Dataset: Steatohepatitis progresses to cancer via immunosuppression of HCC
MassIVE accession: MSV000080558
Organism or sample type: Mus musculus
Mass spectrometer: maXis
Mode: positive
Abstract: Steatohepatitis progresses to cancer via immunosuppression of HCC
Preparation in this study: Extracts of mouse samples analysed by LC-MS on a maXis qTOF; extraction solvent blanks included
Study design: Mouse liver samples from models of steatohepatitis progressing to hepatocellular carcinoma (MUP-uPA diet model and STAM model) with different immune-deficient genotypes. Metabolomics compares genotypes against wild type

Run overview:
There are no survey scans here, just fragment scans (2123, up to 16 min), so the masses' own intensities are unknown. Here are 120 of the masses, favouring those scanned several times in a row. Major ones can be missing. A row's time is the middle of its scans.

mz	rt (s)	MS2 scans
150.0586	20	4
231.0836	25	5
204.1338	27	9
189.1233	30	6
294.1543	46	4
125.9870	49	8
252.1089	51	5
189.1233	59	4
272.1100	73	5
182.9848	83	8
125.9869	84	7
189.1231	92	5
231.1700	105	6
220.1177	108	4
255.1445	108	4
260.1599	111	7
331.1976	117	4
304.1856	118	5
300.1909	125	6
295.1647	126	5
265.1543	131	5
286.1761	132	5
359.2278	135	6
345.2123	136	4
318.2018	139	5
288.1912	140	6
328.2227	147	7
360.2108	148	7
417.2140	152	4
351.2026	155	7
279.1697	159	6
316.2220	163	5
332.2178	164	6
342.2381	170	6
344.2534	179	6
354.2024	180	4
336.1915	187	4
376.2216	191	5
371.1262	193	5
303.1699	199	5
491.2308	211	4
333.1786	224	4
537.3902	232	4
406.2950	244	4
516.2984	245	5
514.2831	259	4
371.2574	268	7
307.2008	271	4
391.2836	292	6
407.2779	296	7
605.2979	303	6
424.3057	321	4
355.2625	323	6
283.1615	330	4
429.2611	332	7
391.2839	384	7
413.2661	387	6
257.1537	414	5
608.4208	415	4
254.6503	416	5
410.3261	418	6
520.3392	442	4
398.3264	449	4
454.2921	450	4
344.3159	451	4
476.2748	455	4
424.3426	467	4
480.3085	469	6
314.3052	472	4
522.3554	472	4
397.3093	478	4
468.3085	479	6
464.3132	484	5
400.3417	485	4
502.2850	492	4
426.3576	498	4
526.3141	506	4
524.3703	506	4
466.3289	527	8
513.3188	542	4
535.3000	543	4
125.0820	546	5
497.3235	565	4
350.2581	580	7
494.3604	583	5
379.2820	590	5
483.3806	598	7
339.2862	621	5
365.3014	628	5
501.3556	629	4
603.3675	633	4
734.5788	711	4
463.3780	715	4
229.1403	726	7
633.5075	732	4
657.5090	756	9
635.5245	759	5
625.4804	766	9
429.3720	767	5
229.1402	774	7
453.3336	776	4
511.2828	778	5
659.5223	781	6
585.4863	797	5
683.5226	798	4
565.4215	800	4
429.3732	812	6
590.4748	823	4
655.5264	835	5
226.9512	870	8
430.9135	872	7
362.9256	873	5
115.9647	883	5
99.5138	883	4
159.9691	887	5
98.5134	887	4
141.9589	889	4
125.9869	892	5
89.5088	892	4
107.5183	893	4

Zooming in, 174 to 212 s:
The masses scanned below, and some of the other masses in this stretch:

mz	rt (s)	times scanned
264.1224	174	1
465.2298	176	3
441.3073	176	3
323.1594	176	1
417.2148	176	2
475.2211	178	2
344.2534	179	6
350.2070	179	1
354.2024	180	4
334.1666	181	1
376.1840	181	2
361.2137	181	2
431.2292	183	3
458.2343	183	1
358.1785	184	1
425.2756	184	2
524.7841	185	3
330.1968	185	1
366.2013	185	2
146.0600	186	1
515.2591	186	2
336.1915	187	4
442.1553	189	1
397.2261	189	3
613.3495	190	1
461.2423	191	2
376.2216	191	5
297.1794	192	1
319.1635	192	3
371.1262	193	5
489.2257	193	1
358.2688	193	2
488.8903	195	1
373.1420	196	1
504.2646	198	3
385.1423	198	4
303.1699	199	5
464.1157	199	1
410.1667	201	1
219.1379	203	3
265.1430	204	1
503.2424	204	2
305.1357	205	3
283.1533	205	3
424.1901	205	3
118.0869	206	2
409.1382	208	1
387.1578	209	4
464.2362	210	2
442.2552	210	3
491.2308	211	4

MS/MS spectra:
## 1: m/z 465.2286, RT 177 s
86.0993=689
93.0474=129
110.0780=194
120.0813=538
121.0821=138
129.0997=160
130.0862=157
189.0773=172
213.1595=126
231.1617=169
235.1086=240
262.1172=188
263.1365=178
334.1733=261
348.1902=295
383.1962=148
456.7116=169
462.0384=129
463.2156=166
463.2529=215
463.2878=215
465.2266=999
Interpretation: Low-mass fragments fit 120.0813 C8H10N+. Commonly read as 120.0813 (phenylalanine immonium), though other structures fit. No formula scored well. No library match.

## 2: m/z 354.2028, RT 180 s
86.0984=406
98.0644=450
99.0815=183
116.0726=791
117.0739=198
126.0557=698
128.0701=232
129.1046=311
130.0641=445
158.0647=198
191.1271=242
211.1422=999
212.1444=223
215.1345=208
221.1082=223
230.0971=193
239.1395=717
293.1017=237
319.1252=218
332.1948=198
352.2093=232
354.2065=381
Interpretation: Tentative composition C17H28N3O5+. A better scan would help confirm this.

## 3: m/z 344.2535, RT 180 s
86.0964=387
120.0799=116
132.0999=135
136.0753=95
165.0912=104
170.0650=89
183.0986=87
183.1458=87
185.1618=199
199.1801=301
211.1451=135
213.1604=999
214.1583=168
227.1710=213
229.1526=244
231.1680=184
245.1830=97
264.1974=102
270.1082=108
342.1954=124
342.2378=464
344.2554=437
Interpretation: Likely formula C17H33N3O4 ([M+H]+, ion C17H34N3O4+). A better scan would help confirm this. Estimated probability 0.73.
Ranked candidates for C17H33N3O4 [M+H]+: Val-Ile-Ile, CCC(C)C(NC(=O)C(NC(=O)C(N)C(C)C)C(C)CC)C(=O)O 0.25; Val-Ile-Leu, CCC(C)C(NC(=O)C(N)C(C)C)C(=O)NC(CC(C)C)C(=O)O 0.05; Ile-Val-Ile, CCC(C)C(N)C(=O)NC(C(=O)NC(C(=O)O)C(C)CC)C(C)C 0.03; Ile-Val-Leu, CCC(C)C(N)C(=O)NC(C(=O)NC(CC(C)C)C(=O)O)C(C)C 0.03; Leu-Val-Ile, CCC(C)C(NC(=O)C(NC(=O)C(N)CC(C)C)C(C)C)C(=O)O 0.03; not listed 0.61
Peak assignments: 86.0964 = C5H12N+; 136.0753 = C8H10NO+; 165.0912 = C10H13O2+; 199.1801 = C11H23N2O+; 211.1451 = C11H19N2O2+; 213.1604 = C11H21N2O2+; 264.1974 = C16H26NO2+; 344.2554 = C17H34N3O4+ (precursor)

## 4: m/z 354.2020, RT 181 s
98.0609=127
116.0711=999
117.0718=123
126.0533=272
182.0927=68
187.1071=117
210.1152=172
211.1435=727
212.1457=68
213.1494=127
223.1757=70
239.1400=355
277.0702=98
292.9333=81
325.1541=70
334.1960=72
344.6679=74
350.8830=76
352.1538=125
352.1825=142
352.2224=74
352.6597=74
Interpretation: Likely formula C17H27N3O5 ([M+H]+, ion C17H28N3O5+). A better scan would help confirm this. Estimated probability 0.75.
Ranked candidates for C17H27N3O5 [M+H]+: CC=C(NC(C)=O)C(=O)NC(C(=O)N1CCCC1C(=O)O)C(C)CC (in silico) 0.06; CC=C(NC(C)=O)C(=O)NC(CC(C)C)C(=O)N1CCCC1C(=O)O (in silico) 0.04; not listed 0.90
Peak assignments: 98.0609 = C5H8NO+; 116.0711 = C5H10NO2+; 182.0927 = C8H12N3O2+; 210.1152 = C14H14N2+•; 211.1435 = C11H19N2O2+; 239.1400 = C12H19N2O3+

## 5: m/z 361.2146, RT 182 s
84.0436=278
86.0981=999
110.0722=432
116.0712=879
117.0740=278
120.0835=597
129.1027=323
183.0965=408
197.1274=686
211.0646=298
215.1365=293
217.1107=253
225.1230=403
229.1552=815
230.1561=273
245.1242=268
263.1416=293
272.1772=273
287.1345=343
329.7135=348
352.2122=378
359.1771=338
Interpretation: Low-mass fragments fit 129.1027 C6H13N2O+, 116.0712 C5H10NO2+. No formula scored well. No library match.

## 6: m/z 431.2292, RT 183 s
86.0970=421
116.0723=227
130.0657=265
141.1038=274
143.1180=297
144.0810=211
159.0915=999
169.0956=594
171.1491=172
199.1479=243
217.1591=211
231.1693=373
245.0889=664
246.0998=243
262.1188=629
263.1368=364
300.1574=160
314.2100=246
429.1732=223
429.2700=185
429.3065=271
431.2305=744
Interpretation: Likely formula C22H30N4O5 ([M+H]+, ion C22H31N4O5+). A better scan would help confirm this. Estimated probability 0.86.
Ranked candidates for C22H30N4O5 [M+H]+: CC(N)C(=O)N1CCCC1C(=O)NC(Cc1ccccc1)C(=O)N1CCCC1C(=O)O (in silico) 0.17; not listed 0.83
Peak assignments: 86.0970 = C5H12N+; 130.0657 = C9H8N+; 143.1180 = C7H15N2O+; 144.0810 = C10H10N+; 159.0915 = C10H11N2+; 171.1491 = C9H19N2O+; 199.1479 = C15H19+; 217.1591 = C15H21O+; 245.0889 = C8H13N4O5+; 246.0998 = C13H14N2O3+•; 262.1188 = C13H16N3O3+; 263.1368 = C9H19N4O5+; 300.1574 = C13H22N3O5+; 431.2305 = C22H31N4O5+ (precursor)

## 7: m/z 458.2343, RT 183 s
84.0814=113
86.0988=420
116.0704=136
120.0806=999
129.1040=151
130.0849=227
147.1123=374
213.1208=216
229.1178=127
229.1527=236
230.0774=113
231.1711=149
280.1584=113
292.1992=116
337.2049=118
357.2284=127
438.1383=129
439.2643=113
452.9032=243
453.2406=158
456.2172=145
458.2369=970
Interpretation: Low-mass fragments fit 147.1123 C6H15N2O2+, 120.0806 C8H10N+, 116.0704 C5H10NO2+, 84.0814 C5H10N+. Commonly read as 120.0806 (phenylalanine immonium), though other structures fit. No formula scored well. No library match.

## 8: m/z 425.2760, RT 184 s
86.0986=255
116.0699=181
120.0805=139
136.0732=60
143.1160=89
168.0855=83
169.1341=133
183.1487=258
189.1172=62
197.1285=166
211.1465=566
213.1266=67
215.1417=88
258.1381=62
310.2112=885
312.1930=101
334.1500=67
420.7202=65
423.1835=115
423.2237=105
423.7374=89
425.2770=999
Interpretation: Tentative composition C21H37N4O5+. A better scan would help confirm this.

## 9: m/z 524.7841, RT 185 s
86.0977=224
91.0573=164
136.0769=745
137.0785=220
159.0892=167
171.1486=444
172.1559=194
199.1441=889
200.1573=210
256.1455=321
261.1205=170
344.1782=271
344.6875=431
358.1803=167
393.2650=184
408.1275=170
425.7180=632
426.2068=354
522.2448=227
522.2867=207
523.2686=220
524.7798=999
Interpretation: Low-mass fragments fit 172.1559 C7H18N5+, 136.0769 C8H10NO+. Commonly read as 136.0769 (tyrosine immonium), though other structures fit. No formula scored well. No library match.

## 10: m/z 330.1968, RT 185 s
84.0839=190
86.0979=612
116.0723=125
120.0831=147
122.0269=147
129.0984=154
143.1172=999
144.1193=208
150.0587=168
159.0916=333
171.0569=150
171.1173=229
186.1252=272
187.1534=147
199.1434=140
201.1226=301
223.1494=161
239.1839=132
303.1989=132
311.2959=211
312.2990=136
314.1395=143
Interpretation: Low-mass fragments fit 171.1173 C13H15+, 159.0916 C10H11N2+. Commonly read as 159.0916 (tryptophan immonium), though other structures fit. No formula scored well. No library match.

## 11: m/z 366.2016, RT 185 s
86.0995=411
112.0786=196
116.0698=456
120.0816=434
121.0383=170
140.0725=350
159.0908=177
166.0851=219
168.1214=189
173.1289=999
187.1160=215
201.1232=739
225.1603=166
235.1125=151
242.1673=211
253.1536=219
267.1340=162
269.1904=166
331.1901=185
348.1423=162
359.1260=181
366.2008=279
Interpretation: Tentative composition C18H28N3O5+.

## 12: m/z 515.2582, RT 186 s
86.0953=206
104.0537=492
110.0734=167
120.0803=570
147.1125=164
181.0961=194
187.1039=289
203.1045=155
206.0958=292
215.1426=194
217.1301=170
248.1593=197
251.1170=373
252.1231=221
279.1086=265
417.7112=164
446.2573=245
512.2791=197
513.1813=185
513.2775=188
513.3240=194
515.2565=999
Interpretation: Low-mass fragments fit 147.1125 C6H15N2O2+, 120.0803 C8H10N+. Commonly read as 120.0803 (phenylalanine immonium), though other structures fit. No formula scored well. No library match.

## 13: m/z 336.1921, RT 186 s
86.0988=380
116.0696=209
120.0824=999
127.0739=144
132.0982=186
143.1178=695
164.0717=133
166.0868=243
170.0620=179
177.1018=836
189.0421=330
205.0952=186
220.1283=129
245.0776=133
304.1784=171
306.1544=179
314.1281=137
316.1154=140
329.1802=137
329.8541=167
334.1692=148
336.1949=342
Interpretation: Tentative composition C17H26N3O4+.

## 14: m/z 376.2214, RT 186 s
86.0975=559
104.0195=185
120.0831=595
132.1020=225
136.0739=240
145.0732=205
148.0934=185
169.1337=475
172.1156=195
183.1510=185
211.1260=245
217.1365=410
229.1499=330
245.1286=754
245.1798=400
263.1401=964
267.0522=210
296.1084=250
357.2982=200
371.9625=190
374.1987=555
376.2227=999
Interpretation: Tentative composition C20H30N3O4+. A better scan would help confirm this.

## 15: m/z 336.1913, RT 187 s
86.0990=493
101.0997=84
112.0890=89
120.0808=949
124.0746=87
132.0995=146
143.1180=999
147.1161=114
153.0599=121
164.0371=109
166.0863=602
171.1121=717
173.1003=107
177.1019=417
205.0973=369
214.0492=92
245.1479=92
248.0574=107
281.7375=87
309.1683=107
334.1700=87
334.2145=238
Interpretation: Likely formula C17H25N3O4 ([M+H]+, ion C17H26N3O4+). Estimated probability 0.92.
Ranked candidates for C17H25N3O4 [M+H]+: Gly-Ile-Phe, CCC(C)C(NC(=O)CN)C(=O)NC(Cc1ccccc1)C(=O)O 0.22; Gly-Leu-Phe, CC(C)CC(NC(=O)CN)C(=O)NC(Cc1ccccc1)C(=O)O 0.19; not listed 0.59
Peak assignments: 120.0808 = C8H10N+; 143.1180 = C7H15N2O+; 166.0863 = C9H12NO2+; 177.1019 = C10H13N2O+; 205.0973 = C11H13N2O2+; 309.1683 = C15H23N3O4+•

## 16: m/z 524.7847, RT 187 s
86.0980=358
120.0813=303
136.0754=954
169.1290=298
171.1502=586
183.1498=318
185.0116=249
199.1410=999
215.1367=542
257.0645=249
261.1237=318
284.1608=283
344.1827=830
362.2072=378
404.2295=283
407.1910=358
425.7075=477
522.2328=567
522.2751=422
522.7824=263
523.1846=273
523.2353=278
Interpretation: Low-mass fragments fit 171.1502 C9H19N2O+, 120.0813 C8H10N+. Commonly read as 120.0813 (phenylalanine immonium), though other structures fit. No formula scored well. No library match.

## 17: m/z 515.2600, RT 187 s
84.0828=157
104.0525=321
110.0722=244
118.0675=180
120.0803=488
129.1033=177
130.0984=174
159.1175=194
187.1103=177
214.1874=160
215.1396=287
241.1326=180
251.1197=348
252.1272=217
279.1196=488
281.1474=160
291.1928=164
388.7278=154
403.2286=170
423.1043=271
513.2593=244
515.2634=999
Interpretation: Low-mass fragments fit 159.1175 C12H15+, 129.1033 C6H13N2O+, 120.0803 C8H10N+. Commonly read as 120.0803 (phenylalanine immonium), though other structures fit. No formula scored well. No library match.

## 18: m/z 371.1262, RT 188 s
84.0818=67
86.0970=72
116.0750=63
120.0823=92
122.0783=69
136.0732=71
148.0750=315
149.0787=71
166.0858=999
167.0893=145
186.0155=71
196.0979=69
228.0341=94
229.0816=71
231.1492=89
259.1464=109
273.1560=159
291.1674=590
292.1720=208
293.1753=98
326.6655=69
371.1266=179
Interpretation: Low-mass fragments fit 86.0970 C5H12N+, 84.0818 C5H10N+. No formula scored well. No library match.

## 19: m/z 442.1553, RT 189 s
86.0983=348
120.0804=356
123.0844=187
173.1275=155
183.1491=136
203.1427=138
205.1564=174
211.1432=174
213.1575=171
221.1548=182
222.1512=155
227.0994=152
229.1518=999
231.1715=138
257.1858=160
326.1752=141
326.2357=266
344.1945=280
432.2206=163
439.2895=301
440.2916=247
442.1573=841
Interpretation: Low-mass fragments fit 120.0804 C8H10N+. Commonly read as 120.0804 (phenylalanine immonium), though other structures fit. No formula scored well. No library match.

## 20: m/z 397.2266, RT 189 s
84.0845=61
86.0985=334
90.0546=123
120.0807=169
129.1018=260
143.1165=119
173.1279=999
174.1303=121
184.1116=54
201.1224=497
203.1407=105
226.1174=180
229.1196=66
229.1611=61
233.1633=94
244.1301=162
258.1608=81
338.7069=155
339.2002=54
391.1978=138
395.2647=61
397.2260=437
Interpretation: Low-mass fragments fit 120.0807 C8H10N+, 90.0546 C3H8NO2+. Commonly read as 120.0807 (phenylalanine immonium), though other structures fit. No formula scored well. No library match.

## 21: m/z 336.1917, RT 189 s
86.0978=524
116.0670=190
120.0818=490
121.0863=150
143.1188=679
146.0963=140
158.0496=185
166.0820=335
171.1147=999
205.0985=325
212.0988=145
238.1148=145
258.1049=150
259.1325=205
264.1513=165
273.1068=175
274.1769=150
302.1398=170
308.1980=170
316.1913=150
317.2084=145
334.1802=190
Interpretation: Tentative composition C17H26N3O4+.

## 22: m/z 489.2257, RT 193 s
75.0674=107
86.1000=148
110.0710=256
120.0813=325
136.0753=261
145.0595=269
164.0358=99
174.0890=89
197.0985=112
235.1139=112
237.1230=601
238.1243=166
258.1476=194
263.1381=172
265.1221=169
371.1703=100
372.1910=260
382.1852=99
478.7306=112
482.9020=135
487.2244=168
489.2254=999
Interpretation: Low-mass fragments fit 120.0813 C8H10N+, 110.0710 C5H8N3+. Commonly read as 120.0813 (phenylalanine immonium), 110.0710 (histidine immonium), though other structures fit. No formula scored well. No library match.

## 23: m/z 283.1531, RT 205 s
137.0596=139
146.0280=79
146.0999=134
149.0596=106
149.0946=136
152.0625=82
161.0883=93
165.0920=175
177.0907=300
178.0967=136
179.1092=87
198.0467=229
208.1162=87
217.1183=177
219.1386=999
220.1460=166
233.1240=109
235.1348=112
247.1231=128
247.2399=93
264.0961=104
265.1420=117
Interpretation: Likely formula C15H22O5 ([M+H]+, ion C15H23O5+). Estimated probability 0.71.
Ranked candidates for C15H22O5 [M+H]+: artemisinin, CC1CCC2C(C)C(=O)OC3OC4(C)CCC1C32OO4 0.26; Fascicularone K, CC1C2OC3C4C(CC4(C)C)C(CO)(C(=O)C2O)C13O 0.04; CC1CCC2(O)C13CC(=O)C(C)(C(=O)C3O)C2(C)CO 0.04; not listed 0.66
Peak assignments: 137.0596 = C8H9O2+; 149.0596 = C9H9O2+; 165.0920 = C10H13O2+; 177.0907 = C11H13O2+; 219.1386 = C14H19O2+; 220.1460 = C14H20O2+•; 235.1348 = C14H19O3+

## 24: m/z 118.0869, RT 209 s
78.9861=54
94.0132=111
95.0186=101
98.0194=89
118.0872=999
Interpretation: Tentative composition C5H12NO2+. A better scan would help confirm this.

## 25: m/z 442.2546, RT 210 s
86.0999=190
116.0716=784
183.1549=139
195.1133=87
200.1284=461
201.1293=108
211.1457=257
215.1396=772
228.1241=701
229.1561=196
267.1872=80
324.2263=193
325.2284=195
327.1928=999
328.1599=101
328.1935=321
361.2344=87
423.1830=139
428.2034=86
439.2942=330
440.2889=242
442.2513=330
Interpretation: [M+H]+ of C21H35N3O7; a weak lead is COC(=O)CCC(=O)NC(CC(C)C)C(=O)NC(C(=O)N1CCCC1C(=O)O)C(C)C or something close to it. Estimated probability 0.51.
Ranked candidates for C21H35N3O7 [M+H]+: COC(=O)CCC(=O)NC(CC(C)C)C(=O)NC(C(=O)N1CCCC1C(=O)O)C(C)C 0.11; CC(C)CC(NC(=O)CCCC(=O)O)C(=O)NC(C(=O)N1CCCC1C(=O)O)C(C)C (in silico) 0.03; not listed 0.86
Peak assignments: 116.0716 = C5H10NO2+; 195.1133 = C10H15N2O2+; 200.1284 = C10H18NO3+; 211.1457 = C11H19N2O2+; 215.1396 = C10H19N2O3+; 228.1241 = C11H18NO4+; 229.1561 = C11H21N2O3+; 267.1872 = C18H23N2+; 327.1928 = C16H27N2O5+; 361.2344 = C17H33N2O6+; 442.2513 = C21H36N3O7+ (precursor)

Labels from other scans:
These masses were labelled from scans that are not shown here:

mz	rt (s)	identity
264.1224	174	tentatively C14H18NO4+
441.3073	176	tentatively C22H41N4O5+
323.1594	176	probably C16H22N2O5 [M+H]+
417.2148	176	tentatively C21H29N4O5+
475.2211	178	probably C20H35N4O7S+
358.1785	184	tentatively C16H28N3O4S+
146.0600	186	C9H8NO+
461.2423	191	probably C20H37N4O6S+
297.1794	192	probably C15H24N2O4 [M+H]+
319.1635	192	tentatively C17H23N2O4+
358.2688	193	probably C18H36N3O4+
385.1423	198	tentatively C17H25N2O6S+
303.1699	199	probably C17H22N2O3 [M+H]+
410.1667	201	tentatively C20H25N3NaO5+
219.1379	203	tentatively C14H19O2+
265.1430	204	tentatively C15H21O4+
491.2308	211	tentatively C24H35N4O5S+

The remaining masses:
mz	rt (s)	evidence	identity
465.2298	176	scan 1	not assigned
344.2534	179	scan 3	probably C17H33N3O4 [M+H]+
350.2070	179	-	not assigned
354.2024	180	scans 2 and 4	probably C17H27N3O5 [M+H]+
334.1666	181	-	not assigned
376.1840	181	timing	probably [M+Na]+ of the molecule that gives 354.2024 (C17H27N3O5)
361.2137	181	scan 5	not assigned
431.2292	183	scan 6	probably C22H30N4O5 [M+H]+
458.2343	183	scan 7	not assigned
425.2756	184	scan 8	tentatively C21H37N4O5+
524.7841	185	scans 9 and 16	not assigned
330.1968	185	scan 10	not assigned
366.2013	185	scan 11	tentatively C18H28N3O5+
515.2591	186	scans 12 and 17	not assigned
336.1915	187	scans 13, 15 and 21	probably C17H25N3O4 [M+H]+
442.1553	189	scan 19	not assigned
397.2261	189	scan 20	not assigned
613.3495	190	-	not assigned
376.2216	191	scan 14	tentatively C20H30N3O4+
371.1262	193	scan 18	not assigned
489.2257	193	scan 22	not assigned
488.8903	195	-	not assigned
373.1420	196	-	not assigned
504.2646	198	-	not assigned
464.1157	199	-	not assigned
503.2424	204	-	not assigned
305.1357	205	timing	probably [M+Na]+ of the molecule that gives 283.1533 (C15H22O5)
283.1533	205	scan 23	probably C15H22O5 [M+H]+
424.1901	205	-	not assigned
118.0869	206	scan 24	tentatively C5H12NO2+
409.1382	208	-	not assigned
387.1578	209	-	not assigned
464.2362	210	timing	probably [M+Na]+ of the molecule that gives 442.2552 (C21H35N3O7)
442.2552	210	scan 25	tentatively COC(=O)CCC(=O)NC(CC(C)C)C(=O)NC(C(=O)N1CCCC1C(=O)O)C(C)C or an isomer, C21H35N3O7 [M+H]+

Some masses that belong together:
- At 180 s, 2 masses probably come from one molecule, C17H27N3O5: 354.2024 [M+H]+ and 376.1840 [M+Na]+.
- At 205 s, 2 masses probably come from one molecule, C15H22O5: 283.1533 [M+H]+ and 305.1357 [M+Na]+.
- At 210 s, 2 masses probably come from one molecule, tentatively COC(=O)CCC(=O)NC(CC(C)C)C(=O)NC(C(=O)N1CCCC1C(=O)O)C(C)C or an isomer (C21H35N3O7): 442.2552 [M+H]+ and 464.2362 [M+Na]+.